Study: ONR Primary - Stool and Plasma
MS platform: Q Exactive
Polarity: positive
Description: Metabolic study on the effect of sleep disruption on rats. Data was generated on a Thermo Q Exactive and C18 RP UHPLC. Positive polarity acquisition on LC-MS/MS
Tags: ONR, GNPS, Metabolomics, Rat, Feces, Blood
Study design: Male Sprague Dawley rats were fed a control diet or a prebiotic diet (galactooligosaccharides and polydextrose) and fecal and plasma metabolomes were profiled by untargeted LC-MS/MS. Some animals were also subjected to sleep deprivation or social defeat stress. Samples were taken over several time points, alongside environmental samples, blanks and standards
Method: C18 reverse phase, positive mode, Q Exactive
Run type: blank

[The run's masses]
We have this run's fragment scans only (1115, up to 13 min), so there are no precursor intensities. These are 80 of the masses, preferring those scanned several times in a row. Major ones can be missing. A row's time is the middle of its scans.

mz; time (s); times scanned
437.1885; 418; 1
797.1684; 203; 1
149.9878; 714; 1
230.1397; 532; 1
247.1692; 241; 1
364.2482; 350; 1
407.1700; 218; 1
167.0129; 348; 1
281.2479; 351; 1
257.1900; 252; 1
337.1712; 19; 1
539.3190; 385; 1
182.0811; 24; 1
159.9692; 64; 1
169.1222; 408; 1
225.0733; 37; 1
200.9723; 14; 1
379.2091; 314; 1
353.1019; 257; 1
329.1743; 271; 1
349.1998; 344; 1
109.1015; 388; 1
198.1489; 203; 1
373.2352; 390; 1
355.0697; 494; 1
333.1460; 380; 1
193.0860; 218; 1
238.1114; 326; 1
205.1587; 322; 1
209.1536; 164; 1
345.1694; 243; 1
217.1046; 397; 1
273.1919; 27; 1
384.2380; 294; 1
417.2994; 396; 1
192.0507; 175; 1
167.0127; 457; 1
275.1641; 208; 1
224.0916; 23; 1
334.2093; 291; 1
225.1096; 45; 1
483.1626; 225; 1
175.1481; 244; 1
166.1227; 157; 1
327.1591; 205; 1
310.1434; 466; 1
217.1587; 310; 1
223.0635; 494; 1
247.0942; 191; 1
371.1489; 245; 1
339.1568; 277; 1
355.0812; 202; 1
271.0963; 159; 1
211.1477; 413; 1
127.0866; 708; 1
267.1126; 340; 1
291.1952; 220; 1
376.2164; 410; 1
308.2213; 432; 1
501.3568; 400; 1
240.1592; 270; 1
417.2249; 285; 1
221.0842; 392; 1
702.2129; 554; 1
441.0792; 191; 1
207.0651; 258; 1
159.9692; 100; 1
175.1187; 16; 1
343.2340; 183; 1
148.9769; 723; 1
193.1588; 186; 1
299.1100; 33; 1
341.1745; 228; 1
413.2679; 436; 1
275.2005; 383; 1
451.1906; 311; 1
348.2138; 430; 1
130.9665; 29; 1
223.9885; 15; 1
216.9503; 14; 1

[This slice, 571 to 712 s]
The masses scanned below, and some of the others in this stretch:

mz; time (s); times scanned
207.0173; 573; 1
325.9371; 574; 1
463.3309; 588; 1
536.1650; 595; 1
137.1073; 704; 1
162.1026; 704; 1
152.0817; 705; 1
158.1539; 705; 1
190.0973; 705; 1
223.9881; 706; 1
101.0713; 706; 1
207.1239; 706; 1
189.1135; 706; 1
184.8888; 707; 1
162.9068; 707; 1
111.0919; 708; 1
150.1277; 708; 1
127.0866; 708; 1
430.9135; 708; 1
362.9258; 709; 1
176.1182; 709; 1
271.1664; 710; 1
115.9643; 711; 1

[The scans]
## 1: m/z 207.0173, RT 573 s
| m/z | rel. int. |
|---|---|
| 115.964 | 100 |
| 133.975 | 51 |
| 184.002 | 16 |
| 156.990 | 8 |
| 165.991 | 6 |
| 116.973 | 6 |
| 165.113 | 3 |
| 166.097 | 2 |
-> Likely inorganic or metal-containing ion. A better scan would help confirm this. Estimated probability 0.77.

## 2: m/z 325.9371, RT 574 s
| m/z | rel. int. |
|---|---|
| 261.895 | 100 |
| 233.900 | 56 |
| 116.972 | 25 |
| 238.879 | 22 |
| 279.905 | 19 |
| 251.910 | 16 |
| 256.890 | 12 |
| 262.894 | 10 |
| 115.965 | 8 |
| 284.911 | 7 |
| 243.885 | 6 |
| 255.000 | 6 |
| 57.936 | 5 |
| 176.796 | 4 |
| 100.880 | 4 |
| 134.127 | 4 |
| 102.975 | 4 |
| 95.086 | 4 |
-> Likely inorganic or metal-containing ion. Estimated probability 0.80.

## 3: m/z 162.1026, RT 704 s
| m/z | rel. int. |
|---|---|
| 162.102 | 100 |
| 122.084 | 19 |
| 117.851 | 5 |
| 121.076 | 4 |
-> Ion C9H12N3+, likely [M+H]+ of C9H11N3; structure open. Estimated probability 0.93.
Fragment ions:
121.076: C7H9N2+ (loss of C2H3N)
122.084: C7H10N2+•
162.102: C9H12N3+ precursor

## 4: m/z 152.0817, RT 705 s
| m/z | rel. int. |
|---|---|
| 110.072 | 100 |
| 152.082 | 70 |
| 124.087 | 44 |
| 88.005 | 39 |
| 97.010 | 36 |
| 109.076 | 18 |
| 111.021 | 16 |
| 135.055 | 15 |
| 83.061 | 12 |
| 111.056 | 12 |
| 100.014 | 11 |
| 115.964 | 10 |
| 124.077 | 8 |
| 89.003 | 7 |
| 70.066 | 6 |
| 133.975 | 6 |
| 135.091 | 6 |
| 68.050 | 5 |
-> The ion is C7H10N3O+. Estimated probability 1.00.
Fragment ions:
68.050: C4H6N+ (loss of C3H4N2O)
70.066: C4H8N+ (loss of C3H2N2O)
83.061: C4H7N2+ (loss of C3H3NO)
109.076: C6H9N2+ (loss of HNCO)
110.072: C5H8N3+ (loss of C2H2O)
111.056: C5H7N2O+ (loss of C2H3N)
124.087: C6H10N3+ (loss of CO)
135.055: C7H7N2O+ (loss of NH3)
152.082: C7H10N3O+ precursor

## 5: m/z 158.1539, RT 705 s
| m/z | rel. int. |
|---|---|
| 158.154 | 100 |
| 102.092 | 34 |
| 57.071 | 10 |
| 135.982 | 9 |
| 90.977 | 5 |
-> Ion C9H20NO+, likely [M+H]+ of C9H19NO; structure open. Estimated probability 0.90.
Fragment ions:
57.071: C4H9+ (loss of C5H11NO)
102.092: C5H12NO+ (loss of C4H8)
158.154: C9H20NO+ precursor
Ranked candidates for C9H19NO [M+H]+:
N,N-dibutylformamide, CCCCN(C=O)CCCC 0.38
N-tert-butyl-2,2-dimethylpropanamide, CC(C)(C)NC(=O)C(C)(C)C 0.06
other 0.56

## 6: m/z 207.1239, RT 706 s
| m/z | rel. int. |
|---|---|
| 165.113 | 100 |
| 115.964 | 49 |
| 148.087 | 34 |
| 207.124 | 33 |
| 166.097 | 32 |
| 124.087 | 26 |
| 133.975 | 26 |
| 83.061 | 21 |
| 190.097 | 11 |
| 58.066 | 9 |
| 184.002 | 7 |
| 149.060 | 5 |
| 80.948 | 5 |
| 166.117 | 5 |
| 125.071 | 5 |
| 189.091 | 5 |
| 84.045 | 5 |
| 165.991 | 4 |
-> The ion is C10H15N4O+. Estimated probability 0.95.
Fragment ions:
58.066: C3H8N+ (loss of C7H7N3O)
83.061: C4H7N2+ (loss of C6H8N2O)
84.045: C4H6NO+ (loss of C6H9N3)
124.087: C6H10N3+ (loss of C4H5NO)
125.071: C6H9N2O+ (loss of C4H6N2)
148.087: C8H10N3+ (loss of C2H5NO)
165.113: C8H13N4+ (loss of C2H2O)
166.097: C8H12N3O+ (loss of C2H3N)
207.124: C10H15N4O+ precursor

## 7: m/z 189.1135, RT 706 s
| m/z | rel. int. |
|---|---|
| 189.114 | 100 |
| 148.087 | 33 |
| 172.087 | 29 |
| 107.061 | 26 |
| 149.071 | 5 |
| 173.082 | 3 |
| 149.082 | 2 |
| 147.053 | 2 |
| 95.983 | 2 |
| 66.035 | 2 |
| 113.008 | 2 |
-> The ion is C10H13N4+. Estimated probability 1.00.
Fragment ions:
66.035: C4H4N+ (loss of C6H9N3)
107.061: C6H7N2+ (loss of C4H6N2)
148.087: C8H10N3+ (loss of C2H3N)
149.082: C7H9N4+ (loss of C3H4)
172.087: C10H10N3+ (loss of NH3)
173.082: C9H9N4+ (loss of CH4)
189.114: C10H13N4+ precursor

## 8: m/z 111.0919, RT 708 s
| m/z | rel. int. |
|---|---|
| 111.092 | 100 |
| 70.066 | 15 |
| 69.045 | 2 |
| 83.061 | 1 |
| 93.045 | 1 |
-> The ion is C6H11N2+. Estimated probability 1.00.
Fragment ions:
69.045: C3H5N2+ (loss of C3H6)
70.066: C4H8N+ (loss of C2H3N)
83.061: C4H7N2+ (loss of C2H4)
111.092: C6H11N2+ precursor

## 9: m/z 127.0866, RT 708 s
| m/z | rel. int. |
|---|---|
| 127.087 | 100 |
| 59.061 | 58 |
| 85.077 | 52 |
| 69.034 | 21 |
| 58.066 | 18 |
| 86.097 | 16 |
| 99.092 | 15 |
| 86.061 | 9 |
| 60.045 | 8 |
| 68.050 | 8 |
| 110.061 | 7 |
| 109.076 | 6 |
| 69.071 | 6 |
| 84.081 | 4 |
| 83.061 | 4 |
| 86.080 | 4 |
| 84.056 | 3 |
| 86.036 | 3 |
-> Ion C6H11N2O+, likely [M+H]+ of C6H10N2O; structure open. Estimated probability 0.91.
Fragment ions:
58.066: C3H8N+ (loss of C3H3NO)
59.061: C2H7N2+ (loss of C4H4O)
60.045: C2H6NO+ (loss of C4H5N)
68.050: C4H6N+ (loss of C2H5NO)
69.034: C4H5O+ (loss of C2H6N2)
69.071: C5H9+ (loss of CH2N2O)
83.061: C4H7N2+ (loss of C2H4O)
84.081: C5H10N+ (loss of HNCO)
85.077: C4H9N2+ (loss of C2H2O)
86.061: C4H8NO+ (loss of C2H3N)
99.092: C5H11N2+ (loss of CO)
109.076: C6H9N2+ (loss of H2O)
110.061: C6H8NO+ (loss of NH3)
127.087: C6H11N2O+ precursor
Ranked candidates for C6H10N2O [M+H]+:
2,4-dimethyl-4,5-dihydro-1H-pyrimidin-6-one, CC1=NC(C)CC(=O)N1 0.45
2-methyl-1,4,5,6-tetrahydro-1,3-diazepin-7-one, CC1=NCCCC(=O)N1 0.06
other 0.49

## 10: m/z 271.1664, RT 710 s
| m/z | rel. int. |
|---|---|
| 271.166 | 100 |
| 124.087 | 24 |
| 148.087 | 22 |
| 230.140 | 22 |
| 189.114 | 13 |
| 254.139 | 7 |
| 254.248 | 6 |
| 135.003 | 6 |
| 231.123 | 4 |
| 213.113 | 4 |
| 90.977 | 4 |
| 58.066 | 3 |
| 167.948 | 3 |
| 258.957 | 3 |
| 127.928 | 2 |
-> The ion is C14H19N6+. Another ion of the same compound would help confirm this. Estimated probability 0.96.
Fragment ions:
58.066: C3H8N+
124.087: C6H10N3+ (loss of C8H9N3)
148.087: C8H10N3+ (loss of C6H9N3)
189.114: C10H13N4+ (loss of C4H6N2)
213.113: C12H13N4+ (loss of C2H6N2)
230.140: C12H16N5+ (loss of C2H3N)
271.166: C14H19N6+ precursor

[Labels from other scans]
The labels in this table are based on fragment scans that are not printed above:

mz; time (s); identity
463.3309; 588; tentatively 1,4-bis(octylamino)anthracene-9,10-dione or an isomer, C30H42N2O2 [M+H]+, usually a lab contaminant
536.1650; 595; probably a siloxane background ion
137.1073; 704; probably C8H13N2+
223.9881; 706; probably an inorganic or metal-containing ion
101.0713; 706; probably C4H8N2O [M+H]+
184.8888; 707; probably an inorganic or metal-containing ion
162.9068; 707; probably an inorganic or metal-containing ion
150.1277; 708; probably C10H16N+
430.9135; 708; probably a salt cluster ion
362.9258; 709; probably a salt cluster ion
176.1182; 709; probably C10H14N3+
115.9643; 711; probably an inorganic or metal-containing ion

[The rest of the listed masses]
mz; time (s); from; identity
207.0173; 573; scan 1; probably an inorganic or metal-containing ion
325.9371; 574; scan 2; probably an inorganic or metal-containing ion
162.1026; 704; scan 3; probably C9H11N3 [M+H]+
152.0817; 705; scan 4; C7H10N3O+
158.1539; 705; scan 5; probably C9H19NO [M+H]+
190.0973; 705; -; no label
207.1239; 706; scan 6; C10H15N4O+
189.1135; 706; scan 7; C10H13N4+
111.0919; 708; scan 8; C6H11N2+
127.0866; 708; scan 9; probably C6H10N2O [M+H]+
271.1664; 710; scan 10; probably C14H19N6+